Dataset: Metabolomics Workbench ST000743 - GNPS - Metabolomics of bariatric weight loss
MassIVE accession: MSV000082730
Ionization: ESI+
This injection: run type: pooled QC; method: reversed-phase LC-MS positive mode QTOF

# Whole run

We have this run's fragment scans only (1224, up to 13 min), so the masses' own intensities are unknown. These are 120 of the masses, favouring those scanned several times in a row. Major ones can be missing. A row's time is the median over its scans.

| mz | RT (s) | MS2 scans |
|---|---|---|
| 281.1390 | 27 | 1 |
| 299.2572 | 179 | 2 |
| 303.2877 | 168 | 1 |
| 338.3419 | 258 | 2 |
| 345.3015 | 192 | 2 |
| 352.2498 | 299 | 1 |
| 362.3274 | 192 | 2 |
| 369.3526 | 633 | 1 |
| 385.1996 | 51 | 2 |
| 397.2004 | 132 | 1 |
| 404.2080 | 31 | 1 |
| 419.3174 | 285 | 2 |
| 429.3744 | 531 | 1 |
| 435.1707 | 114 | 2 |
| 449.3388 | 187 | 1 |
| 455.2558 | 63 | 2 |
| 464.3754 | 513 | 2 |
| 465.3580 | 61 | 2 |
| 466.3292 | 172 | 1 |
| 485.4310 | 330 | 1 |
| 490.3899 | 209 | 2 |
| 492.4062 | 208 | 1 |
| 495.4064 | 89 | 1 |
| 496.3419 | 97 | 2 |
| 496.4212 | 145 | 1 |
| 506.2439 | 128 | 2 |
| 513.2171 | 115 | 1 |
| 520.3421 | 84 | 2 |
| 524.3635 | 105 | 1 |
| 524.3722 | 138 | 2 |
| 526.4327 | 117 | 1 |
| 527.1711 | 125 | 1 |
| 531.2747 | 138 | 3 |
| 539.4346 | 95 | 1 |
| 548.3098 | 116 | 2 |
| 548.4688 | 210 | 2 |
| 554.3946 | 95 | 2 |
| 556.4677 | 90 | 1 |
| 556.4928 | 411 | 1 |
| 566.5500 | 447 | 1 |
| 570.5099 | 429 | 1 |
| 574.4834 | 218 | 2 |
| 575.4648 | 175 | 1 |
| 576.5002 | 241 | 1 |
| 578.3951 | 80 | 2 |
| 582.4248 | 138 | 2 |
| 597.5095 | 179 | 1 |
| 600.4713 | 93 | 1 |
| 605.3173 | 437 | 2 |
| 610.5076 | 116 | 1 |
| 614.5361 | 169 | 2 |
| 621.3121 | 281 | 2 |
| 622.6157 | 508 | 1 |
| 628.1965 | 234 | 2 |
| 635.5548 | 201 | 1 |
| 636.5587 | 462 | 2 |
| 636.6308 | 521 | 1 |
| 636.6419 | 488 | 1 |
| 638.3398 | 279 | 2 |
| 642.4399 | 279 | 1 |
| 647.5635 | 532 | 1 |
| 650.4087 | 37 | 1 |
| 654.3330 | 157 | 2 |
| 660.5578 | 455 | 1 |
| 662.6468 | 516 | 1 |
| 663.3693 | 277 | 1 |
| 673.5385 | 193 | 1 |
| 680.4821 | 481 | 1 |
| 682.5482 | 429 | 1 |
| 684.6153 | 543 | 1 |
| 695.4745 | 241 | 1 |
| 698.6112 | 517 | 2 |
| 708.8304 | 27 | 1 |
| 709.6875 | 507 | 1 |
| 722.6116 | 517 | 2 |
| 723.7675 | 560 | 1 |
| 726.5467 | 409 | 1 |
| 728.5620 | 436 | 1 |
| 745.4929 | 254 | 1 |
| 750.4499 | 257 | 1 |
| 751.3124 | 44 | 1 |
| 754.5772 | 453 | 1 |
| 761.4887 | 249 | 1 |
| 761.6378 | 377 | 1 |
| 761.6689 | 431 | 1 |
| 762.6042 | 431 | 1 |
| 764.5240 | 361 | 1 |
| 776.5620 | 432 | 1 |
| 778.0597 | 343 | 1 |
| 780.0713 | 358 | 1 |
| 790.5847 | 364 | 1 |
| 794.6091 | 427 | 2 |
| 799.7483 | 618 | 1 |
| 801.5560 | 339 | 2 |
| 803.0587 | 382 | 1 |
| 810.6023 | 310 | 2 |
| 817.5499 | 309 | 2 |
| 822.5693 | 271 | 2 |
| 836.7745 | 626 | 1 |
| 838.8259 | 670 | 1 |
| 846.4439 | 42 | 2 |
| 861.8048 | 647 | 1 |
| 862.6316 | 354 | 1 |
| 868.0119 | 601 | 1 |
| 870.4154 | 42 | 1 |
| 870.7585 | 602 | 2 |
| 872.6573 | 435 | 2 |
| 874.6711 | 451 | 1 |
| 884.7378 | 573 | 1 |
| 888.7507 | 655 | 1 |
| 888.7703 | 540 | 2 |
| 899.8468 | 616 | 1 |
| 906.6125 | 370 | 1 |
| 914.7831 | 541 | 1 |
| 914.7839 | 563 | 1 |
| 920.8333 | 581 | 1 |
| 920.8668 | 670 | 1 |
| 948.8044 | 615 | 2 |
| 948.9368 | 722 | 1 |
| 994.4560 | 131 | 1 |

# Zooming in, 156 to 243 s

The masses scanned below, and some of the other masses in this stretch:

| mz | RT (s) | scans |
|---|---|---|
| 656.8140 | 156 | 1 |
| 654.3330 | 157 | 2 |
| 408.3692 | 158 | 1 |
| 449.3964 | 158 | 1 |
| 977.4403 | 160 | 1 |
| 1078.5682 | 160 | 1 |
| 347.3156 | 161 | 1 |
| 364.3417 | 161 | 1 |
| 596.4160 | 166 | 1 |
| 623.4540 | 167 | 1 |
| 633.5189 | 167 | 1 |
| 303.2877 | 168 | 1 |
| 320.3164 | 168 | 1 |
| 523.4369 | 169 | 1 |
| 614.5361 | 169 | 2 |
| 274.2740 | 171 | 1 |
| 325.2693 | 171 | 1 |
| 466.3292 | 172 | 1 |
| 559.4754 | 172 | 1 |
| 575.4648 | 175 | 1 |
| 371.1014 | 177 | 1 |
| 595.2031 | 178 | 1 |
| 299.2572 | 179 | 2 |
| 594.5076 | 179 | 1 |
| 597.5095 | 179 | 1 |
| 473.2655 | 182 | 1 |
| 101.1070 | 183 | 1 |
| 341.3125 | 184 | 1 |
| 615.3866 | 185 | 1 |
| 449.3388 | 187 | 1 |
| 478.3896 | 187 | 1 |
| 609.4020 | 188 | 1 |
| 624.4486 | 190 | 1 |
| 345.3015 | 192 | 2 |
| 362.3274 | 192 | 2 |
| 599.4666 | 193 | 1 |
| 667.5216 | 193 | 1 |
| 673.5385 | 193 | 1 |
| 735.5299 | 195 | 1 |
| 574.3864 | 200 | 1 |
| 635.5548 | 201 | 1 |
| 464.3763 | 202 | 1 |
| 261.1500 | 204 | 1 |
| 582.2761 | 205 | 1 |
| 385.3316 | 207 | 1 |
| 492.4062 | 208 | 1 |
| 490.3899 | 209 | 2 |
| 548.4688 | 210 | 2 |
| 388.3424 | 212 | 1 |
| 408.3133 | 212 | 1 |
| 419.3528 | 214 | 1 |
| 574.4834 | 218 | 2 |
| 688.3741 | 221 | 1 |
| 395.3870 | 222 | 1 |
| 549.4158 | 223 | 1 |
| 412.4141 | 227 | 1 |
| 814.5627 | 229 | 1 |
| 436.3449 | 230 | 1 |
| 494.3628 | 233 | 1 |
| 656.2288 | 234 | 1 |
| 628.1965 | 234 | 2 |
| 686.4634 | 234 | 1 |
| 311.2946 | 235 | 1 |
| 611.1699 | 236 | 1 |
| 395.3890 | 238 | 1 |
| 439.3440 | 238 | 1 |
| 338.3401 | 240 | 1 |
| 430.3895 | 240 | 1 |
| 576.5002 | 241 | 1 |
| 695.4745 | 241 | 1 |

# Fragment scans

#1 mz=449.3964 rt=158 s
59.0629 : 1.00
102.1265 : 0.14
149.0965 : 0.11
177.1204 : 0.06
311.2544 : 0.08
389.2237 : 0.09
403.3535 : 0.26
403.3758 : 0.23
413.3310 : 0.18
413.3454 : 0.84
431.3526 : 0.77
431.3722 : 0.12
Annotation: Composition C24H53N2O5+; not identified further. Another ion of the same compound would help confirm this.

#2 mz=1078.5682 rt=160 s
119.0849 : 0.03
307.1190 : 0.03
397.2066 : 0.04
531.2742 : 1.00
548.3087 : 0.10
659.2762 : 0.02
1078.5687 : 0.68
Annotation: Tentative composition C66H80NO12+. Another ion of the same compound would help confirm this. Some main peaks are unassigned, so the spectrum may be mixed.

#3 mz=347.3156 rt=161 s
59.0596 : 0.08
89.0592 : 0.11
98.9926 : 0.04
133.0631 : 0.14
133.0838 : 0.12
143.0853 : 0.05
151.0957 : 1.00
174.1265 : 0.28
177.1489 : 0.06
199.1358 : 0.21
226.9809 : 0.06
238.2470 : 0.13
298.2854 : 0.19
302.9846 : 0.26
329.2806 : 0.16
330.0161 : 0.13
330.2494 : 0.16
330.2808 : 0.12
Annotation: Tentative composition C20H43O4+. This scan alone may not settle the call.

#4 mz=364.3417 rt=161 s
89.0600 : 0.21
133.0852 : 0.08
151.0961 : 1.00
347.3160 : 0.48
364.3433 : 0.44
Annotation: Likely 2-[2-(2-tetradecoxyethoxy)ethoxy]ethanol, CCCCCCCCCCCCCCOCCOCCOCCO or a close isomer (C20H42O4, [M+NH4]+). Likely class: Organooxygen compounds.
Annotated peaks:
  151.0961 C6H15O4+
  347.3160 C20H43O4+
  364.3433 precursor

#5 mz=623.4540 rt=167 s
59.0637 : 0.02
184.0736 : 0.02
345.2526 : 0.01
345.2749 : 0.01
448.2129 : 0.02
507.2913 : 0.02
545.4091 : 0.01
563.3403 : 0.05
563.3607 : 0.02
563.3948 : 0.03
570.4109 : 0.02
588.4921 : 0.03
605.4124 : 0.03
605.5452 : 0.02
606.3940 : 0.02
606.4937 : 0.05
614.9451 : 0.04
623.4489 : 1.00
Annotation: Not annotated.

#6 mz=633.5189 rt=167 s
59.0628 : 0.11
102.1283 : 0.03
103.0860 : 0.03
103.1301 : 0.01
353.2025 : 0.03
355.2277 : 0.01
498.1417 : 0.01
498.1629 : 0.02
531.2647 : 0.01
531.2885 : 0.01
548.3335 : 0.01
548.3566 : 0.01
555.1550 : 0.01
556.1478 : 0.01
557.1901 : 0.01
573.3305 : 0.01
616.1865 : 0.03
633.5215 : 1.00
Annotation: Fragments with one fitting formula: 103.0860 C4H11N2O+, 102.1283 C6H16N+.

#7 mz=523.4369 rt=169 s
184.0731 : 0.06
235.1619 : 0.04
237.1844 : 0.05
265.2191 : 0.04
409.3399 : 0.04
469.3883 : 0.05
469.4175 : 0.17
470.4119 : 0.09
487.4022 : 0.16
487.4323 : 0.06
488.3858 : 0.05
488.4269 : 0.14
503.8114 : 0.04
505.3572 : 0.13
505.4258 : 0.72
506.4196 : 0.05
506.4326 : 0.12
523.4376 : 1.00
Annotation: Tentative composition C32H59O5+. This scan alone may not settle the call.
Annotated peaks:
  237.1844 C15H25O2+
  469.3883 C28H53O5+
  470.4119 C32H54O2+•
  505.4258 C32H57O4+
  506.4326 C32H58O4+•
  523.4376 precursor

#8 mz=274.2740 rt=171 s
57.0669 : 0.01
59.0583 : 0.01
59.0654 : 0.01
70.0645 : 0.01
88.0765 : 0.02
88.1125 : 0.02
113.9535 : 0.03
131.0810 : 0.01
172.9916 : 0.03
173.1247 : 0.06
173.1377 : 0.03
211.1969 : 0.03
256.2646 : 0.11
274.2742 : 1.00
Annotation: Fragments with one fitting formula: 88.1125 C5H14N+, 88.0765 C4H10NO+.

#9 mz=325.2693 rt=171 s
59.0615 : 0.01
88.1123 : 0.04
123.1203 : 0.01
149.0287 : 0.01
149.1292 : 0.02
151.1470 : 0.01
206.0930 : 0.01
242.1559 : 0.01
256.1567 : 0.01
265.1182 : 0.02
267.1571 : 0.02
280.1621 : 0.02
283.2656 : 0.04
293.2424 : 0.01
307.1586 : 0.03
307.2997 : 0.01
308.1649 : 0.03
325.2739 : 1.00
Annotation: Mass differences fit CH4O to 293.2424. Fragments with one fitting formula: 88.1123 C5H14N+.

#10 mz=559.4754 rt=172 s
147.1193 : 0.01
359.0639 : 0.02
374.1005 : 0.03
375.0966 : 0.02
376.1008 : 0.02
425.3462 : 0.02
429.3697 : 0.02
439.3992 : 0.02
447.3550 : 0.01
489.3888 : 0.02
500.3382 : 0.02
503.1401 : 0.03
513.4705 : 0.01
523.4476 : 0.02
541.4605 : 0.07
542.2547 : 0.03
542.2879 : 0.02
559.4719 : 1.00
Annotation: Tentative composition C36H63O4+.

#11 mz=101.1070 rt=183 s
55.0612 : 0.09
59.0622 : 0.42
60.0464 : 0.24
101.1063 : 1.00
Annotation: Composition C5H13N2+; not identified further. This scan alone may not settle the call.

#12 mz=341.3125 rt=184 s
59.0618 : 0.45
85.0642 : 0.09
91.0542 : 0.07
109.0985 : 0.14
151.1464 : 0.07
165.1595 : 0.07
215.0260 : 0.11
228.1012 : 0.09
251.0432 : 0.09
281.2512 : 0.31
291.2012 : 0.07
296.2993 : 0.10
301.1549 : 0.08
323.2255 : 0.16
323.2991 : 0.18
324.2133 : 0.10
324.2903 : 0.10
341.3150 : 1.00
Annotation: Mass differences fit H2O to 323.2991. Fragments with one fitting formula: 91.0542 C7H7+.

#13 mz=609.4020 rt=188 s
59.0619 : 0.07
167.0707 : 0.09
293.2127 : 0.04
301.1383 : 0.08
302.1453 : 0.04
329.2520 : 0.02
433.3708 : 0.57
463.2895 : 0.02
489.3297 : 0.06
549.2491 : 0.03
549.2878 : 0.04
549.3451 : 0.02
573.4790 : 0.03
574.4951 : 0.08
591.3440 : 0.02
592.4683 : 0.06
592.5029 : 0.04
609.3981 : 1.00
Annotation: Tentative composition C34H57O9+.

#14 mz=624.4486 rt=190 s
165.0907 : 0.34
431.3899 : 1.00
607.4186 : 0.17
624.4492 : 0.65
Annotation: C35H62NO8+; most likely C35H58O8 as [M+NH4]+. No structure assigned. Likely class: Prenol lipids.
Annotated peaks:
  165.0907 C10H13O2+
  431.3899 C29H51O2+
  607.4186 C35H59O8+
  624.4492 precursor
Possible structures for C35H58O8 [M+NH4]+ (probability):
  Cc1c(C)c2c(c(C)c1OC1OC(C(=O)O)C(O)C(O)C1O)CCC(C)(CCCC(C)CCCC(C)CCCC(C)C)O2 (in silico): 23%
  other: 77%

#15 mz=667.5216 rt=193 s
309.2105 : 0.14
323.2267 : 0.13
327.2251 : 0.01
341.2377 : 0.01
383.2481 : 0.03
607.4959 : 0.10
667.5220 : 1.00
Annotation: Ranked ion formulas (unconfirmed): C36H77O6P2+, score 0.26. Mass differences fit C2H4O2 to 607.4959.

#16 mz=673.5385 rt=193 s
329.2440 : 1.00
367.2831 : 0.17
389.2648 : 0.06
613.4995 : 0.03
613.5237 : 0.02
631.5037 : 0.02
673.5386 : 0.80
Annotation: Ranked ion formulas (unconfirmed): C37H73N2O8+, score 0.14.

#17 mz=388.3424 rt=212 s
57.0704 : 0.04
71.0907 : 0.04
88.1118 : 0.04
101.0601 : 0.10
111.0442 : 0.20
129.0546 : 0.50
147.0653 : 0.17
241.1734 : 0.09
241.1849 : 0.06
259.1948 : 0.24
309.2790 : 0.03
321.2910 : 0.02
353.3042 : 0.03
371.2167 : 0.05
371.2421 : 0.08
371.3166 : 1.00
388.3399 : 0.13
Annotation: Likely Di(2-ethylhexyl) adipate, CCCCC(CC)COC(=O)CCCCC(=O)OCC(CC)CCCC (C22H42O4, [M+NH4]+). Likely class: Fatty Acyls.
Annotated peaks:
  101.0601 C5H9O2+
  111.0442 C6H7O2+
  129.0546 C6H9O3+
  147.0653 C6H11O4+
  371.3166 C22H43O4+
  388.3399 precursor
Possible structures for C22H42O4 [M+NH4]+ (probability):
  Di(2-ethylhexyl) adipate, CCCCC(CC)COC(=O)CCCCC(=O)OCC(CC)CCCC: 84%
  Dioctyl adipate, CCCCCCCCOC(=O)CCCCC(=O)OCCCCCCCC: 7%
  other: 9%

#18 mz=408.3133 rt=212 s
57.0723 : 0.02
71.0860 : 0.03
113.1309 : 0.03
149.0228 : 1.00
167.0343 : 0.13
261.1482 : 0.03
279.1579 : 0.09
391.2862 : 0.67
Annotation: C24H42NO4+; most likely C24H38O4 as [M+NH4]+. No structure assigned. Likely class: Benzene and substituted derivatives.
Annotated peaks:
  149.0228 C8H5O3+
  167.0343 C8H7O4+
  279.1579 C16H23O4+
  391.2862 C24H39O4+

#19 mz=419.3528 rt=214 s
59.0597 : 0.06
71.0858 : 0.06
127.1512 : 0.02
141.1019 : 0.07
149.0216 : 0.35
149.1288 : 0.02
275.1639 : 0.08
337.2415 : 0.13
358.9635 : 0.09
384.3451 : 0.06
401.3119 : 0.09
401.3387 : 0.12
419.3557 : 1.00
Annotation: Mass differences fit H2O to 401.3387. Fragments with one fitting formula: 71.0858 C5H11+, 59.0597 C2H7N2+.

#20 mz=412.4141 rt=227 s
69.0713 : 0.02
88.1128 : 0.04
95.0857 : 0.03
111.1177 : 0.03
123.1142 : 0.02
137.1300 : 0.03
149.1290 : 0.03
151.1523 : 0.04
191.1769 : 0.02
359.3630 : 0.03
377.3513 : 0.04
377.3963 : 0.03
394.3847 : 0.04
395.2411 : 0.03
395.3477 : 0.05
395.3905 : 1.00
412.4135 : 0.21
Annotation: Ranked ion formulas (unconfirmed): C26H54NO2+, score 0.66. The first would be C26H53NO2 as [M+H]+.

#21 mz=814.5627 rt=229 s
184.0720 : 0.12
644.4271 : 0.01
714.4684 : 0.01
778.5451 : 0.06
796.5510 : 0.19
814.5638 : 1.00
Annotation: Tentative composition C44H81NO10P+. Likely class: Glycerophospholipids.
Annotated peaks:
  184.0720 C5H15NO4P+
  796.5510 C44H79NO9P+
  814.5638 precursor

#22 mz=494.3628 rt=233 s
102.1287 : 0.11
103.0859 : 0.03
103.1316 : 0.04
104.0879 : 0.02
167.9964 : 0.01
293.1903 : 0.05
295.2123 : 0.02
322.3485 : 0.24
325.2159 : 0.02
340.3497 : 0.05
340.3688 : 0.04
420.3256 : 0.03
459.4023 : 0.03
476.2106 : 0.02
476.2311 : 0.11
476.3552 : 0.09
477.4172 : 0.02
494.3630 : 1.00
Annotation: Composition C25H53NO6P+; not identified further. This scan alone may not settle the call.

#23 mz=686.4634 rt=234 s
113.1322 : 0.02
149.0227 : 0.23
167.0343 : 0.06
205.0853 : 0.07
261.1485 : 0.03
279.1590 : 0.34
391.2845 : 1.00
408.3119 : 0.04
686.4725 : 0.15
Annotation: Tentative composition C40H64NO8+. Another ion of the same compound would help confirm this.
Annotated peaks:
  149.0227 C8H5O3+
  167.0343 C8H7O4+
  205.0853 C12H13O3+
  279.1590 C16H23O4+
  391.2845 C24H39O4+

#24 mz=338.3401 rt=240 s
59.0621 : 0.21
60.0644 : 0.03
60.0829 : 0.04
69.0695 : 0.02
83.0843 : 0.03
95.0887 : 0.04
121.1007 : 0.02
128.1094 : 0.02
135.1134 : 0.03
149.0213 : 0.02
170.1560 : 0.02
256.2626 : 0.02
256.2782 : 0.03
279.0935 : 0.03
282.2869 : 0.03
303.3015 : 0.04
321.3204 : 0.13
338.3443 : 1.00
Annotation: Mass differences fit H2O + NH3 to 303.3015. Fragments with one fitting formula: 121.1007 C9H13+, 69.0695 C5H9+.

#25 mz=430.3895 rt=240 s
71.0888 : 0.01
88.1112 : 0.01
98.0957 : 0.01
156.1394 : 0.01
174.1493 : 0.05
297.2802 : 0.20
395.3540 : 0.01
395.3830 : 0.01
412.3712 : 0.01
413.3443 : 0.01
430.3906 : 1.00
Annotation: C25H52NO4+; most likely C25H51NO4 as [M+H]+. No structure assigned. Likely class: Fatty Acyls.
Annotated peaks:
  174.1493 C9H20NO2+
  297.2802 C19H37O2+
  395.3540 C25H47O3+
  430.3906 precursor
Possible structures for C25H51NO4 [M+H]+ (probability):
  CCCCCCCCCCCCCCCC(=O)OC(C)CN(CC(C)O)CC(C)O (in silico): 17%
  other: 83%

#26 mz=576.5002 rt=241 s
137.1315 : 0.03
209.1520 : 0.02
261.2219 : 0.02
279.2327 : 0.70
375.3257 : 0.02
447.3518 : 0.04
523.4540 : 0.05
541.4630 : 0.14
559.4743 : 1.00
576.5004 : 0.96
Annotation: C36H66NO4+; most likely C36H62O4 as [M+NH4]+. No structure assigned. Likely class: Fatty Acyls.
Annotated peaks:
  279.2327 C18H31O2+
  541.4630 C36H61O3+
  559.4743 C36H63O4+
  576.5004 precursor

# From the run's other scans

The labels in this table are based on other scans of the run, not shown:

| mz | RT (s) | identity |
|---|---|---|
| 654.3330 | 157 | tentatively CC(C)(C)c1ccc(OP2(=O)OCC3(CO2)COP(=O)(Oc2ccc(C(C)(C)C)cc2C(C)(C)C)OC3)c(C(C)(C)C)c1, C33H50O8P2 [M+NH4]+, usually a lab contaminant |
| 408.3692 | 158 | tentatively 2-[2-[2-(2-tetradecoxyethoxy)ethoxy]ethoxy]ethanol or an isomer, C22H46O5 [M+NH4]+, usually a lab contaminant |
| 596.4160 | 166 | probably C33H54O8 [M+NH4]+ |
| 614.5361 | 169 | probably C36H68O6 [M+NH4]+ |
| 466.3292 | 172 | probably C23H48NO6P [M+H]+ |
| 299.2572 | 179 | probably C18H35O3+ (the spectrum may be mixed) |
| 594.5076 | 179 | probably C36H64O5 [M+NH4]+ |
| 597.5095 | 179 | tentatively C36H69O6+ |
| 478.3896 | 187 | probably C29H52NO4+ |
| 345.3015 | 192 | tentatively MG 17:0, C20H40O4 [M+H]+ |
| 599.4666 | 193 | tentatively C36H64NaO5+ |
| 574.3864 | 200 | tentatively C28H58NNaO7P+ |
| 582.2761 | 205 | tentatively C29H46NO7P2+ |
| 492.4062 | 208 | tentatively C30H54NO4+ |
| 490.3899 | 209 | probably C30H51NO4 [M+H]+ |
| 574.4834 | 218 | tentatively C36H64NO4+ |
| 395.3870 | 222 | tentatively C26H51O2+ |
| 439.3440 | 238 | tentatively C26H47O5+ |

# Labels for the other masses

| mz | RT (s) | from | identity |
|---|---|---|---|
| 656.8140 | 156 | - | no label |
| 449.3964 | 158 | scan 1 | probably C24H53N2O5+ |
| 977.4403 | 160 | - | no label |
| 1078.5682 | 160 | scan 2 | tentatively C66H80NO12+ (the spectrum may be mixed) |
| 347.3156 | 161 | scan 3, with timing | probably [M+H]+ of the molecule that gives 364.3417 (likely 2-[2-(2-tetradecoxyethoxy)ethoxy]ethanol or an isomer), usually a lab contaminant |
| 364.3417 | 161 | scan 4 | likely 2-[2-(2-tetradecoxyethoxy)ethoxy]ethanol or an isomer, C20H42O4 [M+NH4]+, usually a lab contaminant |
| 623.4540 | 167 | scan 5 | no label |
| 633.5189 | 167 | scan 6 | no label |
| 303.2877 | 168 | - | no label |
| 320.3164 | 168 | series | likely a PEG-type polymer or detergent, one of a series with steps of C2H4O |
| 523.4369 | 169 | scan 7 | tentatively C32H59O5+ |
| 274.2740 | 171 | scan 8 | no label |
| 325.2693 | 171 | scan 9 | no label |
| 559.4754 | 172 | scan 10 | tentatively C36H63O4+ |
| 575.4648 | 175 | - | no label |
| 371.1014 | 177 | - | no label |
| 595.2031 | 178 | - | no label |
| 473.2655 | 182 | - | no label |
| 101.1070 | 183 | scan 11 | probably C5H13N2+ |
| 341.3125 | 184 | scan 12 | no label |
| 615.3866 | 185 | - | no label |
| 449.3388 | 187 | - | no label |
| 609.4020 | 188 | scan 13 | tentatively C34H57O9+ |
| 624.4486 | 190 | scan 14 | probably C35H58O8 [M+NH4]+ |
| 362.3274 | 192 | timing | probably [M+NH4]+ of the molecule that gives 345.3015 (tentatively MG 17:0) |
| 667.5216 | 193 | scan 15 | no label |
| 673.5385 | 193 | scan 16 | no label |
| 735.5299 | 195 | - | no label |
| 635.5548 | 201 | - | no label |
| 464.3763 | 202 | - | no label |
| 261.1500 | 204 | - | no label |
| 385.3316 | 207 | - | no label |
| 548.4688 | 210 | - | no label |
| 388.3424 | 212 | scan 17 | likely Di(2-ethylhexyl) adipate, C22H42O4 [M+NH4]+, usually a lab contaminant |
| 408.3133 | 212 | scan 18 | probably C24H38O4 [M+NH4]+ |
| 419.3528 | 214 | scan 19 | no label |
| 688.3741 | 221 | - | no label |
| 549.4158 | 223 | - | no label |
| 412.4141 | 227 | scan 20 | no label |
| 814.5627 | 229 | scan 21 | tentatively C44H81NO10P+ |
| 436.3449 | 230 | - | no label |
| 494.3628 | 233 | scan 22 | probably C25H53NO6P+ |
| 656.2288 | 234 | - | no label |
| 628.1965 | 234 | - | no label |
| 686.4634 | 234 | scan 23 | tentatively C40H64NO8+ |
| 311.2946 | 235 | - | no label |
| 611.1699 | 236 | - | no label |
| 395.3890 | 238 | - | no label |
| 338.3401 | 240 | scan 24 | no label |
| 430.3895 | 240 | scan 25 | probably C25H51NO4 [M+H]+ |
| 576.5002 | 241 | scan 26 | probably C36H62O4 [M+NH4]+ |
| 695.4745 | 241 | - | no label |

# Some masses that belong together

- At 161 s, 2 masses probably come from one molecule, likely 2-[2-(2-tetradecoxyethoxy)ethoxy]ethanol or an isomer (C20H42O4), usually a lab contaminant: 364.3417 [M+NH4]+ and 347.3156 [M+H]+.
- At 192 s, 2 masses probably come from one molecule, tentatively MG 17:0 (C20H40O4): 345.3015 [M+H]+ and 362.3274 [M+NH4]+.